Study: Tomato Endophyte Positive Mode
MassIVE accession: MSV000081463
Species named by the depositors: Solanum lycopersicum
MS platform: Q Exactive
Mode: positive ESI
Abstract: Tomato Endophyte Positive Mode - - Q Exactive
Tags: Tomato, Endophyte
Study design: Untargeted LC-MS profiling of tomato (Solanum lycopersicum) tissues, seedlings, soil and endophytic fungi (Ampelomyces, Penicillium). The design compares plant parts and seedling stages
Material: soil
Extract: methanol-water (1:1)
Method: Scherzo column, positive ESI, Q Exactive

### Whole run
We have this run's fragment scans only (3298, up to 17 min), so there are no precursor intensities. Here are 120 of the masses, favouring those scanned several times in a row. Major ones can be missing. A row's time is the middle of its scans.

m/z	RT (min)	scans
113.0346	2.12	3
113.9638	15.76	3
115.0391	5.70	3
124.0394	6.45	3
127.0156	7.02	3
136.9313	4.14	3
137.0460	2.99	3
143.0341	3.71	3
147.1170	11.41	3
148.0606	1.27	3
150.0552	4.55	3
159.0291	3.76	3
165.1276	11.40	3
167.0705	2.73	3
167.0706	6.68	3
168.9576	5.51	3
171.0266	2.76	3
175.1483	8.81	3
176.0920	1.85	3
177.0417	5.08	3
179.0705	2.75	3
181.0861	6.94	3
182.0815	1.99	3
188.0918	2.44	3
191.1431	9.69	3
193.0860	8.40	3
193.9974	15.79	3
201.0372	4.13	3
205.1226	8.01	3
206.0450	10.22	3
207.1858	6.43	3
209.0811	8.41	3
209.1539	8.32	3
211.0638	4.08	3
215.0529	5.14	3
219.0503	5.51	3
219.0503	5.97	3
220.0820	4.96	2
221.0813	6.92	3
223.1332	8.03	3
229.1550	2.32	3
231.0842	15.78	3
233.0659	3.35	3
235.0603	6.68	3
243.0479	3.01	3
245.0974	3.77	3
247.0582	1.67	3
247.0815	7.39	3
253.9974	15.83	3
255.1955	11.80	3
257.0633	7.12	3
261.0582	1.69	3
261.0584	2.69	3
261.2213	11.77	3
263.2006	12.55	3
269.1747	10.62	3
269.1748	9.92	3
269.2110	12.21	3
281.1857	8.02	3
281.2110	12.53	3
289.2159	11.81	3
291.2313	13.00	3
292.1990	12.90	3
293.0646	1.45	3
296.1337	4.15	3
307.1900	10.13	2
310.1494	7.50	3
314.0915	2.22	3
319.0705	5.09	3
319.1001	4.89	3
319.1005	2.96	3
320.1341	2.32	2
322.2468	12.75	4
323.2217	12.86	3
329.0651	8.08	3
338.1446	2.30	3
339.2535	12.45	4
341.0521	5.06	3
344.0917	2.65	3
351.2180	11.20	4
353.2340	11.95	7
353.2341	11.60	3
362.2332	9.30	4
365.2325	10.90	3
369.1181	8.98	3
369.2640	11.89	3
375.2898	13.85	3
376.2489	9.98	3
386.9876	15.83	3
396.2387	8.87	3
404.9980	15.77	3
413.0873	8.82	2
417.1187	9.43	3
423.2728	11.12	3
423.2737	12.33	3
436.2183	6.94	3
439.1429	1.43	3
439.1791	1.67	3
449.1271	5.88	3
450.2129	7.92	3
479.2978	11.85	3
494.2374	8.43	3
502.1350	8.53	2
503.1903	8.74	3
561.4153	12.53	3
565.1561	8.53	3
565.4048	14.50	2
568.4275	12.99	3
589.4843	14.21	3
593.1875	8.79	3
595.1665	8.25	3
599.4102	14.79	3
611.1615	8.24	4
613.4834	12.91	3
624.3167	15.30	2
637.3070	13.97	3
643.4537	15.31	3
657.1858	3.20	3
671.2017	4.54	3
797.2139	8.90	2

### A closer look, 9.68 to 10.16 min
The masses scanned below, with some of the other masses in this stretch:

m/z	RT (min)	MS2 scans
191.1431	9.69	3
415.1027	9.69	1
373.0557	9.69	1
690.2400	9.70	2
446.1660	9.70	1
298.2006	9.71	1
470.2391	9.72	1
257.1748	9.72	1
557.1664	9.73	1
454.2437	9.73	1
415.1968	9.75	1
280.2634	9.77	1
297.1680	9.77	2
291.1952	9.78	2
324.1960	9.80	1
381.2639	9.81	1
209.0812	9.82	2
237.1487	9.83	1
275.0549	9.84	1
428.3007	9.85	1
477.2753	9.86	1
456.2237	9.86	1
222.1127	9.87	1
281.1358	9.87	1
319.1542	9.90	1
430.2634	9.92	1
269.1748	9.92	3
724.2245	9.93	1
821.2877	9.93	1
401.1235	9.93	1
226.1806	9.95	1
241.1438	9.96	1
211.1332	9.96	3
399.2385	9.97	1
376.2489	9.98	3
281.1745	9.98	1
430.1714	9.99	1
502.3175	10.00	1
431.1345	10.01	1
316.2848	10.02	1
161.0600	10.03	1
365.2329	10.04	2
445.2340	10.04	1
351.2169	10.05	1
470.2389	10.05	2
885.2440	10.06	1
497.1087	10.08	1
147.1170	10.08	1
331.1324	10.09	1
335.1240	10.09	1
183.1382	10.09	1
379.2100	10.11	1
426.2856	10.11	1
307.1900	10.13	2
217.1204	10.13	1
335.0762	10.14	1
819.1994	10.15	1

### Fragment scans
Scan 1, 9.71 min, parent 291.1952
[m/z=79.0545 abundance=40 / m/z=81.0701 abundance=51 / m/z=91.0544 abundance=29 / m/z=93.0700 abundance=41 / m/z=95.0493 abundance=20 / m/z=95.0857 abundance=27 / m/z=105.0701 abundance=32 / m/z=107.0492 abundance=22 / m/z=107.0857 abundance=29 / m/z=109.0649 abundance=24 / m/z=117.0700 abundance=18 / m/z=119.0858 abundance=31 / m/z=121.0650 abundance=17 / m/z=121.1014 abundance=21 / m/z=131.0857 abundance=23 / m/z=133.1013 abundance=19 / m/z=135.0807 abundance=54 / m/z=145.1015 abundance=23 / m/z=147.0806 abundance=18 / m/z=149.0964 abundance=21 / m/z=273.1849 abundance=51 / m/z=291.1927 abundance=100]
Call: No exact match. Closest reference: 8-[3-oxo-2-[(E)-pent-2-enyl]cyclopenten-1-yl]octanoic acid, CCC=CCC1=C(CCCCCCCC(=O)O)CCC1=O ([M+H]+ 293.2111), shifted by -2.0157 (-H2). Ion C18H27O3+, neutral C18H26O3. Reads as two fewer hydrogens (one more ring or double bond). Treat the relationship as a lead only.
Peak assignments: 79.0545: C6H7+; 81.0701: C6H9+; 91.0544: C7H7+; 93.0700: C7H9+ loss of C11H18O3; 95.0493: C6H7O+ loss of C12H20O2; 95.0857: C7H11+ loss of C11H16O3; 105.0701: C8H9+ loss of C10H18O3; 107.0492: C7H7O+ loss of C11H20O2; 107.0857: C8H11+ loss of C10H16O3; 109.0649: C7H9O+ loss of C11H18O2; 117.0700: C9H9+ loss of C9H18O3; 119.0858: C9H11+ loss of C9H16O3; 121.0650: C8H9O+ loss of C10H18O2; 121.1014: C9H13+ loss of C9H14O3; 131.0857: C10H11+ loss of C8H16O3; 133.1013: C10H13+ loss of C8H14O3; 135.0807: C9H11O+ loss of C9H16O2; 145.1015: C11H13+ loss of C7H14O3; 147.0806: C10H11O+ loss of C8H16O2; 149.0964: C10H13O+ loss of C8H14O2; 273.1849: C18H25O2+ loss of H2O; 291.1927: C18H27O3+ (precursor)

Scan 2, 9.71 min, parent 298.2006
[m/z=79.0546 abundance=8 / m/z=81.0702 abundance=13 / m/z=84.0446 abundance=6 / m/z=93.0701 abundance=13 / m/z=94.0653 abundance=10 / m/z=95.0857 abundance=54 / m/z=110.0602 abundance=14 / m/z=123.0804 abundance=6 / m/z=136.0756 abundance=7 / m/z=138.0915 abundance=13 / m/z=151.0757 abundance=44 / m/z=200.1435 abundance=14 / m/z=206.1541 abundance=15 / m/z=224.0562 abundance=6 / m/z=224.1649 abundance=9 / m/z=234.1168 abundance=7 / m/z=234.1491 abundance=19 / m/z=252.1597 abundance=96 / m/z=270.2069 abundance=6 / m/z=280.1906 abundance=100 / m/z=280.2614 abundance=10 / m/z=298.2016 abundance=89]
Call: Ion formula C16H28NO4+; adduct and structure open.
Peak assignments: 79.0546: C6H7+; 81.0702: C6H9+; 84.0446: C4H6NO+; 93.0701: C7H9+; 94.0653: C6H8N+; 95.0857: C7H11+; 110.0602: C6H8NO+ loss of C10H20O3; 123.0804: C8H11O+ loss of C8H17NO3; 136.0756: C8H10NO+ loss of C8H18O3; 138.0915: C8H12NO+ loss of C8H16O3; 151.0757: C9H11O2+ loss of C7H17NO2; 200.1435: C14H18N+; 206.1541: C13H20NO+ loss of C3H8O3; 224.1649: C13H22NO2+ loss of C3H6O2; 234.1491: C14H20NO2+; 252.1597: C14H22NO3+ loss of C2H6O; 270.2069: C15H28NO3+ loss of CO; 280.1906: C16H26NO3+ loss of H2O; 298.2016: C16H28NO4+ (precursor)

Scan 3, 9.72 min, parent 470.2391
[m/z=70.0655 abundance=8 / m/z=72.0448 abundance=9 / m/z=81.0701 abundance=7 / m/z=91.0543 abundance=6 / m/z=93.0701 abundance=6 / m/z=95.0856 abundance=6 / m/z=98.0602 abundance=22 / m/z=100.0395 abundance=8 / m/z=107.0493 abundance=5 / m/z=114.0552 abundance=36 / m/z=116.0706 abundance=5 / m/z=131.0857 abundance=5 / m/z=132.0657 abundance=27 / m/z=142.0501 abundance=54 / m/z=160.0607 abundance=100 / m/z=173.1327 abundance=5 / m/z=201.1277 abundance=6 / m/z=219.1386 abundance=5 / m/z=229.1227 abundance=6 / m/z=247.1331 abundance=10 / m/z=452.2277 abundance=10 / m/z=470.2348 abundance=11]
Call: Best ion formula, uncertain: C23H36NO9+.
Peak assignments: 70.0655: C4H8N+; 72.0448: C3H6NO+; 81.0701: C6H9+; 91.0543: C7H7+; 93.0701: C7H9+; 95.0856: C7H11+; 98.0602: C5H8NO+; 100.0395: C4H6NO2+; 107.0493: C7H7O+; 114.0552: C5H8NO2+; 116.0706: C5H10NO2+; 131.0857: C10H11+; 132.0657: C5H10NO3+; 142.0501: C6H8NO3+; 160.0607: C6H10NO4+; 173.1327: C13H17+; 201.1277: C14H17O+; 219.1386: C14H19O2+; 229.1227: C15H17O2+; 247.1331: C15H19O3+; 452.2277: C23H34NO8+ loss of H2O; 470.2348: C23H36NO9+ (precursor)

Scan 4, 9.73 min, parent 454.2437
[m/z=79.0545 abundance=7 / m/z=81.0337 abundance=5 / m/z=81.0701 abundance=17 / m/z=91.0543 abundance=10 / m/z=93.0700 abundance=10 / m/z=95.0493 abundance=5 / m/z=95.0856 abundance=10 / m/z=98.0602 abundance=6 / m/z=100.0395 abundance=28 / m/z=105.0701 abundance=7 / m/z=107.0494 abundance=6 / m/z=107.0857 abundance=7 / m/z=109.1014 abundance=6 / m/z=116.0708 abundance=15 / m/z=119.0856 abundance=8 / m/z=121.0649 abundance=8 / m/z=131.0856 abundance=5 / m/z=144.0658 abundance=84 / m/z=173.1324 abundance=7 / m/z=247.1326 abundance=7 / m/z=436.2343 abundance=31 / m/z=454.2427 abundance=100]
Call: Ion formula C23H36NO8+; adduct and structure open.
Peak assignments: 79.0545: C6H7+; 81.0337: C5H5O+; 81.0701: C6H9+; 91.0543: C7H7+; 93.0700: C7H9+; 95.0493: C6H7O+; 95.0856: C7H11+; 98.0602: C5H8NO+; 100.0395: C4H6NO2+; 105.0701: C8H9+; 107.0494: C7H7O+; 107.0857: C8H11+; 109.1014: C8H13+; 116.0708: C5H10NO2+; 119.0856: C9H11+; 121.0649: C8H9O+; 131.0856: C10H11+; 144.0658: C6H10NO3+; 173.1324: C13H17+; 247.1326: C15H19O3+; 436.2343: C23H34NO7+ loss of H2O; 454.2427: C23H36NO8+ (precursor)

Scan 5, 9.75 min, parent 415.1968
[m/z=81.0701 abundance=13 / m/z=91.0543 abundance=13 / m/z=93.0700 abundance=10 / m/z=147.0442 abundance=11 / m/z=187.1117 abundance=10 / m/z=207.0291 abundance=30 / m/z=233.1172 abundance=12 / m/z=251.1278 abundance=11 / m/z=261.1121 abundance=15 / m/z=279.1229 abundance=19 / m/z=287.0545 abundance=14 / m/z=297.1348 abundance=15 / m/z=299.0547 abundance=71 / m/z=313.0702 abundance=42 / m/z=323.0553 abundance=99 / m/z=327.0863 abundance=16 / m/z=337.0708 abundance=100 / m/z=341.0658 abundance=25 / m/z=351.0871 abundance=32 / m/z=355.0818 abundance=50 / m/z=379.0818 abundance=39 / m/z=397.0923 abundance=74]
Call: By mass alone: 93.0700 C7H9+, 91.0543 C7H7+, 81.0701 C6H9+. Formula: undetermined. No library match.

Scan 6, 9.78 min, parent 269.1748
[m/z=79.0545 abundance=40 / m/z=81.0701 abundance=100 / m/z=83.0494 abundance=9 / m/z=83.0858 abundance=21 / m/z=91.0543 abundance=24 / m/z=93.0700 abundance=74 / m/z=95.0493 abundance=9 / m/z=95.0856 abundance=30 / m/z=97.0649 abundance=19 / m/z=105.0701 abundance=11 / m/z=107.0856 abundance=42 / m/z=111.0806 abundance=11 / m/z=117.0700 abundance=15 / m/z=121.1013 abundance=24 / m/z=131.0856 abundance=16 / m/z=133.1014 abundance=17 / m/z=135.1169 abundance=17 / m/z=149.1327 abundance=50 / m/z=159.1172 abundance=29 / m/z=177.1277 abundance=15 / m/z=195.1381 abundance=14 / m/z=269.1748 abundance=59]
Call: Ion formula C15H25O4+; adduct and structure open.
Peak assignments: 79.0545: C6H7+ loss of C9H18O4; 81.0701: C6H9+ loss of C9H16O4; 83.0494: C5H7O+ loss of C10H18O3; 83.0858: C6H11+ loss of C9H14O4; 91.0543: C7H7+ loss of C8H18O4; 93.0700: C7H9+ loss of C8H16O4; 95.0493: C6H7O+ loss of C9H18O3; 95.0856: C7H11+ loss of C8H14O4; 97.0649: C6H9O+ loss of C9H16O3; 105.0701: C8H9+ loss of C7H16O4; 107.0856: C8H11+ loss of C7H14O4; 111.0806: C7H11O+ loss of C8H14O3; 117.0700: C9H9+; 121.1013: C9H13+ loss of C6H12O4; 131.0856: C10H11+; 133.1014: C10H13+ loss of C5H12O4; 135.1169: C10H15+ loss of C5H10O4; 149.1327: C11H17+ loss of C4H8O4; 159.1172: C12H15+; 177.1277: C12H17O+ loss of C3H8O3; 195.1381: C12H19O2+ loss of C3H6O2; 269.1748: C15H25O4+ (precursor)

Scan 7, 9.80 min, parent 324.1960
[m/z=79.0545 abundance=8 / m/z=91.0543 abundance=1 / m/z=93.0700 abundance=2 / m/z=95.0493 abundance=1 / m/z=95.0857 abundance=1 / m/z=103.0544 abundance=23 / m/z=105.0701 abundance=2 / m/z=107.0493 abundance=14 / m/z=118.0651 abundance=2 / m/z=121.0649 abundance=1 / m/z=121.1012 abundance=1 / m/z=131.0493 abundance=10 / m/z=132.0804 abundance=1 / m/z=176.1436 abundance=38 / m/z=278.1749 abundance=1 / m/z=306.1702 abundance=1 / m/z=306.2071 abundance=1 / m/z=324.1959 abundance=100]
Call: Ion formula C21H26NO2+; adduct and structure open.
Peak assignments: 79.0545: C6H7+; 93.0700: C7H9+; 103.0544: C8H7+; 105.0701: C8H9+; 107.0493: C7H7O+; 118.0651: C8H8N+; 131.0493: C9H7O+ loss of C12H19NO; 176.1436: C12H18N+ loss of C9H8O2; 324.1959: C21H26NO2+ (precursor)

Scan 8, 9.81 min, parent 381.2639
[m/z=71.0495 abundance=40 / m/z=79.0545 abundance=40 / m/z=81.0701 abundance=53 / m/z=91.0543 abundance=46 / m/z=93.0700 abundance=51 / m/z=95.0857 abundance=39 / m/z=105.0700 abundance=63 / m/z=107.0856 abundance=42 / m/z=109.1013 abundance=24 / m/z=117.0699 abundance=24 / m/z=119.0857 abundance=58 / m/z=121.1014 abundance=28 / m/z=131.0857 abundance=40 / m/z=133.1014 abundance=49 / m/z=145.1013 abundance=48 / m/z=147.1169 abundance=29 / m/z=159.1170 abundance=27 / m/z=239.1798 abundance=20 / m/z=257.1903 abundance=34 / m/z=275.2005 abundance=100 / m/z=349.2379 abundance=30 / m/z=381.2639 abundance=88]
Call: Ion formula C22H37O5+; adduct and structure open.
Peak assignments: 71.0495: C4H7O+; 79.0545: C6H7+; 81.0701: C6H9+; 91.0543: C7H7+; 93.0700: C7H9+; 95.0857: C7H11+; 105.0700: C8H9+; 107.0856: C8H11+; 109.1013: C8H13+; 117.0699: C9H9+; 119.0857: C9H11+; 121.1014: C9H13+; 131.0857: C10H11+; 133.1014: C10H13+; 145.1013: C11H13+; 147.1169: C11H15+; 159.1170: C12H15+; 275.2005: C18H27O2+ loss of C4H10O3; 349.2379: C21H33O4+ loss of CH4O; 381.2639: C22H37O5+ (precursor)

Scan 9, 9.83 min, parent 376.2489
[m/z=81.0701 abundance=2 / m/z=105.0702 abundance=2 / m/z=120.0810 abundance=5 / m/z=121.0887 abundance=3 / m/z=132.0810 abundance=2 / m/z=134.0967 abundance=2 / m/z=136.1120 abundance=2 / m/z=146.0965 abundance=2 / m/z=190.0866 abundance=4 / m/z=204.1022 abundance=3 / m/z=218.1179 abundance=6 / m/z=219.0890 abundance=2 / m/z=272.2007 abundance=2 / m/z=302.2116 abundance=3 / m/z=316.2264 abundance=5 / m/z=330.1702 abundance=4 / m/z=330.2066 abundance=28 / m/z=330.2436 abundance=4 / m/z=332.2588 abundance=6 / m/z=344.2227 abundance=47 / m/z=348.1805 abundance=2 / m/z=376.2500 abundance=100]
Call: Ion C22H34NO4+, likely [M+H]+ of C22H33NO4; structure open.
Possible structures for C22H33NO4 [M+H]+ (probability): Neotuberostemonine, CCC1C2CCCCN3C(C4CC(C)C(=O)O4)CC(C4C(C)C(=O)OC14)C23 (0.14); CCOC(=O)C1(C)CCCC2(C)C1CCC1(C(=O)O)CC(C)(C#N)CCC12 (0.04); something else (0.82)
Peak assignments: 81.0701: C6H9+; 105.0702: C8H9+; 120.0810: C8H10N+; 132.0810: C9H10N+; 134.0967: C9H12N+; 146.0965: C10H12N+; 190.0866: C11H12NO2+ loss of C11H22O2; 204.1022: C12H14NO2+ loss of C10H20O2; 218.1179: C13H16NO2+ loss of C9H18O2; 272.2007: C18H26NO+ loss of C4H8O3; 302.2116: C19H28NO2+ loss of C3H6O2; 316.2264: C20H30NO2+ loss of C2H4O2; 330.2066: C20H28NO3+ loss of C2H6O; 330.2436: C21H32NO2+ loss of CH2O2; 332.2588: C21H34NO2+ loss of CO2; 344.2227: C21H30NO3+ loss of CH4O; 376.2500: C22H34NO4+ (precursor)

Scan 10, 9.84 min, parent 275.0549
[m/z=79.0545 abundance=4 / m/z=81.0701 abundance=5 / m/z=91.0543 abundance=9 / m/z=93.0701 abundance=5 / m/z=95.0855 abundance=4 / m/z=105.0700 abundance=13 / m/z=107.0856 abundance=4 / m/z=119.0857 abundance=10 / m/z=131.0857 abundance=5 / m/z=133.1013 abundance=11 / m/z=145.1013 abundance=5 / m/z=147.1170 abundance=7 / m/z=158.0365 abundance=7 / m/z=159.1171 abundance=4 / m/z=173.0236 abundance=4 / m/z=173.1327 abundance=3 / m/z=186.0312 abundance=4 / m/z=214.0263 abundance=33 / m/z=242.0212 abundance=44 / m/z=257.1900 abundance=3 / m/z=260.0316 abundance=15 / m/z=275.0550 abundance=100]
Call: Ion C14H11O6+, likely [M+H]+ of C14H10O6; structure open.
Peak assignments: 79.0545: C6H7+ loss of C8H4O6; 91.0543: C7H7+ loss of C7H4O6; 158.0365: C10H6O2+•; 260.0316: C13H8O6+•; 275.0550: C14H11O6+ (precursor)

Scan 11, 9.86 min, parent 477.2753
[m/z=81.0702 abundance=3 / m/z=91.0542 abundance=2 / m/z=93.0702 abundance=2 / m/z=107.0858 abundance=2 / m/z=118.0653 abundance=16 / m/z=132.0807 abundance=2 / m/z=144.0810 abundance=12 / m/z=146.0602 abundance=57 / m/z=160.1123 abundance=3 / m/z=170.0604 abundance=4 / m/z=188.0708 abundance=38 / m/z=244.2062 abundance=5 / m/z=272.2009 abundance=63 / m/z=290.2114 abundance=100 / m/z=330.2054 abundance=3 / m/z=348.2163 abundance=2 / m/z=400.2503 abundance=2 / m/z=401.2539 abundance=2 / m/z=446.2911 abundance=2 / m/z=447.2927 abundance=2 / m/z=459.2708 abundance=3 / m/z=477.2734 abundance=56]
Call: Best ion formula, uncertain: C29H37N2O4+.
Peak assignments: 118.0653: C8H8N+; 144.0810: C10H10N+; 146.0602: C9H8NO+; 188.0708: C11H10NO2+; 244.2062: C17H26N+; 272.2009: C18H26NO+; 290.2114: C18H28NO2+ loss of C11H9NO2; 477.2734: C29H37N2O4+ (precursor)

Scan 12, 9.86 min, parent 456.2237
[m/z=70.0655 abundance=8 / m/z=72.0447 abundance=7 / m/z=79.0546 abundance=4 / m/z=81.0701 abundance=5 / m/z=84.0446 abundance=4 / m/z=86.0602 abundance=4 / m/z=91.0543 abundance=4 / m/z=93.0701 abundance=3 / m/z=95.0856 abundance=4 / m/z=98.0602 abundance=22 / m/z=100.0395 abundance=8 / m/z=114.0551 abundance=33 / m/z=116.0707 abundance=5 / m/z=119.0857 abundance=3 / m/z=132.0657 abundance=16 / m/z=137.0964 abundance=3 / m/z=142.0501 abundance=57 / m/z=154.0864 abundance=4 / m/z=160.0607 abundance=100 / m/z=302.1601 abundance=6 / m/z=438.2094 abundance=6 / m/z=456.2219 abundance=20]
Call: Best ion formula, uncertain: C22H34NO9+. Another ion of the same compound would help confirm this.
Peak assignments: 70.0655: C4H8N+; 72.0447: C3H6NO+; 81.0701: C6H9+; 86.0602: C4H8NO+; 98.0602: C5H8NO+; 100.0395: C4H6NO2+; 114.0551: C5H8NO2+; 116.0707: C5H10NO2+; 132.0657: C5H10NO3+; 142.0501: C6H8NO3+; 160.0607: C6H10NO4+; 302.1601: C14H24NO6+ loss of C8H10O3; 456.2219: C22H34NO9+ (precursor)

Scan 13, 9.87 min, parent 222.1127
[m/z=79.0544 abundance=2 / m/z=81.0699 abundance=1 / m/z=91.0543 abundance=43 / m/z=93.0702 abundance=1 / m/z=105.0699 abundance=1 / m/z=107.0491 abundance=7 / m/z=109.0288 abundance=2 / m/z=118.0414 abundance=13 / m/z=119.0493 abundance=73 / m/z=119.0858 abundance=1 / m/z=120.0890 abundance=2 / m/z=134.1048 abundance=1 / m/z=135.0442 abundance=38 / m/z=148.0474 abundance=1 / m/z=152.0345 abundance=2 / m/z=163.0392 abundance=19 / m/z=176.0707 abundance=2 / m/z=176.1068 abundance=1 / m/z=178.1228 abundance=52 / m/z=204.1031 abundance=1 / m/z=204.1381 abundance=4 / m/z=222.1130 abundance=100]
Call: Ion formula C12H16NO3+; adduct and structure open.
Peak assignments: 91.0543: C7H7+ loss of C5H9NO3; 107.0491: C7H7O+ loss of C5H9NO2; 118.0414: C8H6O+•; 119.0493: C8H7O+ loss of C4H9NO2; 135.0442: C8H7O2+ loss of C4H9NO; 163.0392: C9H7O3+ loss of C3H9N; 178.1228: C11H16NO+ loss of CO2; 222.1130: C12H16NO3+ (precursor)

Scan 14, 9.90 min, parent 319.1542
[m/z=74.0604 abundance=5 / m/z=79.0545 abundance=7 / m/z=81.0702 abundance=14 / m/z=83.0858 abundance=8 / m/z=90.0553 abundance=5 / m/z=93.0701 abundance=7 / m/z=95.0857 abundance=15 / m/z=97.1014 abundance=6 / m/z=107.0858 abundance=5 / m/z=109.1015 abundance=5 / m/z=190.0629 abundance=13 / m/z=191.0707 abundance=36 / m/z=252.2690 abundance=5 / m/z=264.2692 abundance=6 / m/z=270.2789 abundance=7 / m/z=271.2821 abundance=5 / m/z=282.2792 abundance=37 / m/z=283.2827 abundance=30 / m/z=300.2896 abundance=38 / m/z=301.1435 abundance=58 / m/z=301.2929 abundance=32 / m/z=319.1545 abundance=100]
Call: Ion C18H23O5+, likely [M+H]+ of C18H22O5; structure open.
Possible structures for C18H22O5 [M+H]+ (probability): Zearalenone, CC1CCCC(=O)CCCC=Cc2cc(O)cc(O)c2C(=O)O1 (0.07); COc1cc2c(c(C)c1CC(C)C1(C)CCC(=O)O1)COC2=O (0.05); COC(=O)CCC(C)=CCc1c(C)c(C)c2c(c1O)C(=O)OC2 (0.03); something else (0.85)
Peak assignments: 79.0545: C6H7+; 81.0702: C6H9+; 83.0858: C6H11+; 93.0701: C7H9+; 95.0857: C7H11+; 97.1014: C7H13+; 107.0858: C8H11+; 109.1015: C8H13+; 190.0629: C11H10O3+•; 191.0707: C11H11O3+ loss of C7H12O2; 301.1435: C18H21O4+ loss of H2O; 319.1545: C18H23O5+ (precursor)

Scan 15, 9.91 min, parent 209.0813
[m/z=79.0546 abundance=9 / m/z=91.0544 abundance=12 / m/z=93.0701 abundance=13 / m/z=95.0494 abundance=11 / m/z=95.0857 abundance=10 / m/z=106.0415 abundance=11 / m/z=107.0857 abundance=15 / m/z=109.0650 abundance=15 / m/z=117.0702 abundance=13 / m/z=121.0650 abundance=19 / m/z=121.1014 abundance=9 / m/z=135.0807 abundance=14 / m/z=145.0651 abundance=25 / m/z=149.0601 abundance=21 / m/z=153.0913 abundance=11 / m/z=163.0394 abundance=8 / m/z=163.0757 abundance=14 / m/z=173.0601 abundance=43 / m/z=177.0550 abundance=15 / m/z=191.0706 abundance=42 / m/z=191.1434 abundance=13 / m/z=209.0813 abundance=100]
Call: Ion formula C11H13O4+; adduct and structure open.
Possible structures (probability): Genipin, COC(=O)C1=COC(O)C2C(CO)=CCC12 as [M+H-H2O]+ (0.14); 5-(3,4-Dihydroxybenzyl)-4,5-dihydrofuran-2(3H)-one, O=C1CCC(Cc2ccc(O)c(O)c2)O1 as [M+H]+ (0.03); O=C1OC(=CC=CCO)C=C1C=CCO as [M+H]+ (0.03); something else (0.80)
Peak assignments: 79.0546: C6H7+ loss of C5H6O4; 91.0544: C7H7+ loss of C4H6O4; 93.0701: C7H9+ loss of C4H4O4; 95.0494: C6H7O+ loss of C5H6O3; 95.0857: C7H11+ loss of C4H2O4; 106.0415: C7H6O+•; 107.0857: C8H11+ loss of C3H2O4; 109.0650: C7H9O+ loss of C4H4O3; 117.0702: C9H9+ loss of C2H4O4; 121.0650: C8H9O+ loss of C3H4O3; 121.1014: C9H13+ loss of C2O4; 135.0807: C9H11O+ loss of C2H2O3; 145.0651: C10H9O+ loss of CH2O2 + H2O; 149.0601: C9H9O2+ loss of C2H4O2; 153.0913: C9H13O2+ loss of C2O2; 163.0394: C9H7O3+ loss of C2H6O; 163.0757: C10H11O2+ loss of CH2O2; 173.0601: C11H9O2+ loss of 2 H2O; 177.0550: C10H9O3+ loss of CH4O; 191.0706: C11H11O3+ loss of H2O; 209.0813: C11H13O4+ (precursor)

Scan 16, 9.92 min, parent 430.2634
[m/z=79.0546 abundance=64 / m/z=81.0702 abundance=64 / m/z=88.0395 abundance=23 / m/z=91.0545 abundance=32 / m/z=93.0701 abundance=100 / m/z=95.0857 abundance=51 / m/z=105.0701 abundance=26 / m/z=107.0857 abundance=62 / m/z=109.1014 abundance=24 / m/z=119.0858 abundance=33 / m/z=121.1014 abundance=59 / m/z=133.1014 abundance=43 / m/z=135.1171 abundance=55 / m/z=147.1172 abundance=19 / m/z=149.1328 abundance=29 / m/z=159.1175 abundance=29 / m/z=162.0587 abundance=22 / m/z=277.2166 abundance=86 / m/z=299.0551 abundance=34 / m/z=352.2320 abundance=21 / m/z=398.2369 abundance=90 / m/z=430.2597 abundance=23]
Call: Losses from the precursor: CH4O to 398.2369. Candidate ion formulas, none certain: C22H40NO5S+, score 0.53. If C22H40NO5S+: assigned ions: 398.2369 C21H36NO4S+, 352.2320 C20H34NO2S+, 277.2166 C18H29O2+, 162.0587 C6H12NO2S+, 159.1175 C12H15+, 149.1328 C11H17+, 147.1172 C11H15+, 135.1171 C10H15+, 133.1014 C10H13+, 121.1014 C9H13+, 119.0858 C9H11+, 109.1014 C8H13+, 107.0857 C8H11+, 105.0701 C8H9+, 95.0857 C7H11+, 93.0701 C7H9+, 91.0545 C7H7+, 88.0395 C3H6NO2+, 81.0702 C6H9+, 79.0546 C6H7+. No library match.

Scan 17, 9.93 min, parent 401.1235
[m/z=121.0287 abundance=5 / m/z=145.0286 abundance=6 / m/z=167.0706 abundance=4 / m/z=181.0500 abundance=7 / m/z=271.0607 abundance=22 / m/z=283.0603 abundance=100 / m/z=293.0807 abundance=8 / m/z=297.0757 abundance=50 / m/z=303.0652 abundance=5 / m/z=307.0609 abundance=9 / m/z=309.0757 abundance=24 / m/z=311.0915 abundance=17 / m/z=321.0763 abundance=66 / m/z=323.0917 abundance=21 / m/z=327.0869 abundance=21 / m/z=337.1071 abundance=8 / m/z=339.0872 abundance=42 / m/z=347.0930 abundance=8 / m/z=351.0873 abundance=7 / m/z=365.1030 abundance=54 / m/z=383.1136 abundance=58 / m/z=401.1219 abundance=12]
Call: Ion formula C21H21O8+; adduct and structure open. Likely class: Flavonoids.
Peak assignments: 121.0287: C7H5O2+; 145.0286: C9H5O2+; 167.0706: C9H11O3+; 181.0500: C9H9O4+; 271.0607: C15H11O5+ loss of C6H10O3; 283.0603: C16H11O5+ loss of C5H10O3; 293.0807: C18H13O4+ loss of C3H8O4; 297.0757: C17H13O5+ loss of C4H8O3; 303.0652: C19H11O4+; 307.0609: C18H11O5+; 309.0757: C18H13O5+ loss of C3H8O3; 311.0915: C18H15O5+ loss of C3H6O3; 321.0763: C19H13O5+; 323.0917: C19H15O5+ loss of C2H6O3; 327.0869: C18H15O6+ loss of C3H6O2; 337.1071: C20H17O5+ loss of CH2O2 + H2O; 339.0872: C19H15O6+ loss of C2H6O2; 347.0930: C21H15O5+ loss of 3 H2O; 351.0873: C20H15O6+; 365.1030: C21H17O6+ loss of 2 H2O; 383.1136: C21H19O7+ loss of H2O; 401.1219: C21H21O8+ (precursor)

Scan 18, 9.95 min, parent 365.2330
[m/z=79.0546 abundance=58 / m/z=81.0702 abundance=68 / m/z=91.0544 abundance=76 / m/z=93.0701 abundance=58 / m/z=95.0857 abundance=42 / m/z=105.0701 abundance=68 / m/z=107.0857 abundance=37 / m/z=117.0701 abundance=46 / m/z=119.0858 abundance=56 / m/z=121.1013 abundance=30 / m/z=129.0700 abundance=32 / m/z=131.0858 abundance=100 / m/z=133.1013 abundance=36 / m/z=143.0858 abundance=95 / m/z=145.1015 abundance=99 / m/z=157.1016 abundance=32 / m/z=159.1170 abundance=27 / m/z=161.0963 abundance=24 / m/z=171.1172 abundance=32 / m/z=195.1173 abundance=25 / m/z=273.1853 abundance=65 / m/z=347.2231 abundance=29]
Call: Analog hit: 4-acetyloxy-8-(3-oxo-2-pent-2-enylcyclopenten-1-yl)octanoic acid | CCC=CCC1=C(CCCCC(CCC(=O)O)OC(C)=O)CCC1=O | [M+H]+ | delta +14.0157 | +CH2. Ion C21H33O5+, neutral C21H32O5. The link is tentative.
Peak assignments: 79.0546: C6H7+; 81.0702: C6H9+; 91.0544: C7H7+; 93.0701: C7H9+; 95.0857: C7H11+; 105.0701: C8H9+; 107.0857: C8H11+; 117.0701: C9H9+; 119.0858: C9H11+; 121.1013: C9H13+; 129.0700: C10H9+; 131.0858: C10H11+; 133.1013: C10H13+; 143.0858: C11H11+; 145.1015: C11H13+; 157.1016: C12H13+; 159.1170: C12H15+; 161.0963: C11H13O+; 171.1172: C13H15+ loss of C8H18O5

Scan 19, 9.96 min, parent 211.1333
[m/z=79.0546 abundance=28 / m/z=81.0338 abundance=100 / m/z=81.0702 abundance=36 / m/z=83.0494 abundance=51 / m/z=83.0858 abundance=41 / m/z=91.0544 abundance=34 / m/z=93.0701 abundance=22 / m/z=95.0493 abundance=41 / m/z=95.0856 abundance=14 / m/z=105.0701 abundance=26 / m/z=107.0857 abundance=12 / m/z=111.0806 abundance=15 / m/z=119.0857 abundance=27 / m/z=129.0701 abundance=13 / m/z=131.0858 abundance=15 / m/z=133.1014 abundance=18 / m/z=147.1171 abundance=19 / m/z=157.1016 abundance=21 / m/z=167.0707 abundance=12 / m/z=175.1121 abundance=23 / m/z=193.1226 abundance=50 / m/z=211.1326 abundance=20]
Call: Ion formula C12H19O3+; adduct and structure open.
Possible structures for C12H18O3 [M+H]+ (probability): 2-furan-octanoic acid, O=C(O)CCCCCCCc1ccco1 (0.29); something else (0.71)
Peak assignments: 79.0546: C6H7+ loss of C6H12O3; 81.0338: C5H5O+ loss of C7H14O2; 81.0702: C6H9+ loss of C6H10O3; 83.0494: C5H7O+ loss of C7H12O2; 83.0858: C6H11+ loss of C6H8O3; 91.0544: C7H7+ loss of C5H12O3; 93.0701: C7H9+ loss of C5H10O3; 95.0493: C6H7O+ loss of C6H12O2; 95.0856: C7H11+ loss of C5H8O3; 105.0701: C8H9+ loss of C4H10O3; 107.0857: C8H11+ loss of C4H8O3; 111.0806: C7H11O+ loss of C5H8O2; 119.0857: C9H11+ loss of C3H8O3; 129.0701: C10H9+; 131.0858: C10H11+; 133.1014: C10H13+ loss of C2H6O3; 147.1171: C11H15+ loss of CH2O2 + H2O; 157.1016: C12H13+ loss of 3 H2O; 167.0707: C9H11O3+ loss of C3H8; 175.1121: C12H15O+ loss of 2 H2O; 193.1226: C12H17O2+ loss of H2O; 211.1326: C12H19O3+ (precursor)

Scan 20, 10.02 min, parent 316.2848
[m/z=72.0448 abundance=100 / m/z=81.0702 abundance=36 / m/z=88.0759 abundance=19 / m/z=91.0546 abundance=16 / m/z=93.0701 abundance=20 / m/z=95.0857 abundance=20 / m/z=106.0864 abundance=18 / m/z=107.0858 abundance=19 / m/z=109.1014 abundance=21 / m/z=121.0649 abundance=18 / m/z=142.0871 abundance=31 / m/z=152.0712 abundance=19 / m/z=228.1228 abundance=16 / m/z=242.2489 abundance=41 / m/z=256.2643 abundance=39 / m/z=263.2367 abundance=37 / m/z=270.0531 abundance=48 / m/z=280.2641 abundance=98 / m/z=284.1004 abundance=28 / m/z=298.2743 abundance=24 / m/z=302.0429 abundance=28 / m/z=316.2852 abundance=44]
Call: Ion C18H38NO3+, likely [M+H]+ of C18H37NO3; structure open.
Peak assignments: 72.0448: C3H6NO+; 81.0702: C6H9+; 88.0759: C4H10NO+; 91.0546: C7H7+; 93.0701: C7H9+; 95.0857: C7H11+; 106.0864: C4H12NO2+; 107.0858: C8H11+; 109.1014: C8H13+; 121.0649: C8H9O+; 142.0871: C7H12NO2+; 242.2489: C15H32NO+ loss of C3H6O2; 256.2643: C16H34NO+ loss of C2H4O2; 263.2367: C18H31O+ loss of 2 H2O + NH3; 280.2641: C18H34NO+ loss of 2 H2O; 298.2743: C18H36NO2+ loss of H2O; 316.2852: C18H38NO3+ (precursor)

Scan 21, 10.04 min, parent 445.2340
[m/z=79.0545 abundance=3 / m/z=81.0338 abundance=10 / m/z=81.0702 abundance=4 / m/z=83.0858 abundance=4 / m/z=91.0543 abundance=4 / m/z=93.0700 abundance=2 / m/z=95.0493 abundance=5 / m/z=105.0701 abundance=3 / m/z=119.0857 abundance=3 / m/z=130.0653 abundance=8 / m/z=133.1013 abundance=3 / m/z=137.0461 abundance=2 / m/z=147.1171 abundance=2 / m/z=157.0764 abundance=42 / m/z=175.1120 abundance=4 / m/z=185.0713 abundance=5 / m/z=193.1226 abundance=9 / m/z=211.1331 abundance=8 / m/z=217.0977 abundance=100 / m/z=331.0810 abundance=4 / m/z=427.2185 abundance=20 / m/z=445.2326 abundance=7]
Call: By mass alone: 157.0764 C10H9N2+, 130.0653 C9H8N+, 81.0338 C5H5O+. Candidate ion formulas, none certain: C24H33N2O6+, score 0.43. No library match.

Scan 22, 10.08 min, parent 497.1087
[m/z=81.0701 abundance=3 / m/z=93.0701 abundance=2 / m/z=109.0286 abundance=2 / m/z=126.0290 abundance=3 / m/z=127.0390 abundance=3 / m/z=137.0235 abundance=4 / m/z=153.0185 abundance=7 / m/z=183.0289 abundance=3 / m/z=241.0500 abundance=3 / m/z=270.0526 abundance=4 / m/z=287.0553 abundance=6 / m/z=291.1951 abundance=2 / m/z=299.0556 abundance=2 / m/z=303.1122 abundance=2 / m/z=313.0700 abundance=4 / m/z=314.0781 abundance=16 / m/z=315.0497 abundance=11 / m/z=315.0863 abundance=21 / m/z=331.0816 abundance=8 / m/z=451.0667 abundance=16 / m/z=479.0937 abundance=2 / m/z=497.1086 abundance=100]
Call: Ion C25H21O11+, likely [M+H]+ of C25H20O11; structure open.
Peak assignments: 81.0701: C6H9+; 93.0701: C7H9+; 109.0286: C6H5O2+; 127.0390: C6H7O3+; 137.0235: C7H5O3+; 153.0185: C7H5O4+; 183.0289: C8H7O5+; 241.0500: C14H9O4+; 270.0526: C15H10O5+•; 287.0553: C15H11O6+; 299.0556: C16H11O6+ loss of C9H10O5; 313.0700: C17H13O6+ loss of C8H8O5; 314.0781: C17H14O6+•; 315.0497: C16H11O7+ loss of C9H10O4; 315.0863: C17H15O6+ loss of C8H6O5; 331.0816: C17H15O7+ loss of C8H6O4; 451.0667: C23H15O10+ loss of C2H6O; 497.1086: C25H21O11+ (precursor)

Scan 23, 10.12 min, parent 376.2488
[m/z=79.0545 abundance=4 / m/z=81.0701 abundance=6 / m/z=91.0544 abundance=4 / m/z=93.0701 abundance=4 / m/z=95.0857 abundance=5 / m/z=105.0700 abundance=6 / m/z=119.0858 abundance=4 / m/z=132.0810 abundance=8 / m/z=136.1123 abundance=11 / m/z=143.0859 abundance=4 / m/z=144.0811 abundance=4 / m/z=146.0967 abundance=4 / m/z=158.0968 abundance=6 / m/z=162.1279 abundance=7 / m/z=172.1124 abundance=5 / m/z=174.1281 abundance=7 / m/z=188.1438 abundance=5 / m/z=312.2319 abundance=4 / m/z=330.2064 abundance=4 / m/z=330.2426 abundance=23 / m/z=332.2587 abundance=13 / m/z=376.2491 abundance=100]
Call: Likely Neotuberostemonine, CCC1C2CCCCN3C(C4CC(C)C(=O)O4)CC(C4C(C)C(=O)OC14)C23 (C22H33NO4, [M+H]+).
Possible structures for C22H33NO4 [M+H]+ (probability): Neotuberostemonine, CCC1C2CCCCN3C(C4CC(C)C(=O)O4)CC(C4C(C)C(=O)OC14)C23 (0.78); something else (0.22)
Peak assignments: 79.0545: C6H7+; 81.0701: C6H9+; 91.0544: C7H7+; 93.0701: C7H9+; 95.0857: C7H11+; 105.0700: C8H9+; 119.0858: C9H11+; 132.0810: C9H10N+; 136.1123: C9H14N+; 143.0859: C11H11+; 144.0811: C10H10N+; 146.0967: C10H12N+; 158.0968: C11H12N+; 162.1279: C11H16N+; 172.1124: C12H14N+; 174.1281: C12H16N+; 188.1438: C13H18N+ loss of C9H16O4; 312.2319: C21H30NO+ loss of CH2O2 + H2O; 330.2064: C20H28NO3+ loss of C2H6O; 330.2426: C21H32NO2+ loss of CH2O2; 332.2587: C21H34NO2+ loss of CO2; 376.2491: C22H34NO4+ (precursor)

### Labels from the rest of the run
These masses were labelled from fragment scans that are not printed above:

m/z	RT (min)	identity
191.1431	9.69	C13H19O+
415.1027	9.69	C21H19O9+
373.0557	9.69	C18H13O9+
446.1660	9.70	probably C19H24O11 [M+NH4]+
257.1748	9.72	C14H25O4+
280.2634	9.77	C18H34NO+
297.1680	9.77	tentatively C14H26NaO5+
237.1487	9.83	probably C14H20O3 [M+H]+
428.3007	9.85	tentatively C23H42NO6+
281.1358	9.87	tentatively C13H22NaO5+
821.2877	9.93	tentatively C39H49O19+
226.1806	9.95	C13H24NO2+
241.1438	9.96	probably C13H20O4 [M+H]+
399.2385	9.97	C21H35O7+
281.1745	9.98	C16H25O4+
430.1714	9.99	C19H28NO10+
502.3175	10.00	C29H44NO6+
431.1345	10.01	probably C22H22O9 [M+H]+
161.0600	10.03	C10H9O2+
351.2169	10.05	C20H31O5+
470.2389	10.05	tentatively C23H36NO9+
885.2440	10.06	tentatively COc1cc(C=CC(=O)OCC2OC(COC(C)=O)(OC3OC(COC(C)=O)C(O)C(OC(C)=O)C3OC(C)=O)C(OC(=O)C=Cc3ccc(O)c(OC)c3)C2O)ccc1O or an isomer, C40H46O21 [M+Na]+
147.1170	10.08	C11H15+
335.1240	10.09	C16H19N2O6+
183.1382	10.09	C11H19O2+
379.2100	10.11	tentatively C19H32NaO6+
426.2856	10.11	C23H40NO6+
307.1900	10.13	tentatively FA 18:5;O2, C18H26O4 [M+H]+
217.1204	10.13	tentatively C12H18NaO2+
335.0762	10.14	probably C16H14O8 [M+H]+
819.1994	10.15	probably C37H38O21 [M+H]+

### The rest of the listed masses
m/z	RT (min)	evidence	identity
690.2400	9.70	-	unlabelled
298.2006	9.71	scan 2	C16H28NO4+
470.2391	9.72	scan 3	tentatively C23H36NO9+
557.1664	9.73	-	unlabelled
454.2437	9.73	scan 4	C23H36NO8+
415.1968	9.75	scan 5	unlabelled
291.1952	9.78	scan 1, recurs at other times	probably C18H26O3 [M+H]+ (perhaps background, or a peak's tail)
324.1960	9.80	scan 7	C21H26NO2+
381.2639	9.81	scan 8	C22H37O5+
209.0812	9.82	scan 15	C11H13O4+
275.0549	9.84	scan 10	probably C14H10O6 [M+H]+
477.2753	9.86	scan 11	tentatively C29H37N2O4+
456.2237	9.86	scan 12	tentatively C22H34NO9+
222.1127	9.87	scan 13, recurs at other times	C12H16NO3+ (perhaps background, or a peak's tail)
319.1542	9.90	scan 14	probably C18H22O5 [M+H]+
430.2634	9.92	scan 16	unlabelled
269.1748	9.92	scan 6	C15H25O4+
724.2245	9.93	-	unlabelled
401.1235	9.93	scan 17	C21H21O8+
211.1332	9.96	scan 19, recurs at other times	C12H19O3+ (perhaps background, or a peak's tail)
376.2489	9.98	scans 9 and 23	likely Neotuberostemonine, C22H33NO4 [M+H]+
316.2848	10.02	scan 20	probably C18H37NO3 [M+H]+
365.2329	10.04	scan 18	probably C21H32O5 [M+H]+
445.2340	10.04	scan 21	unlabelled
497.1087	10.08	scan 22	probably C25H20O11 [M+H]+
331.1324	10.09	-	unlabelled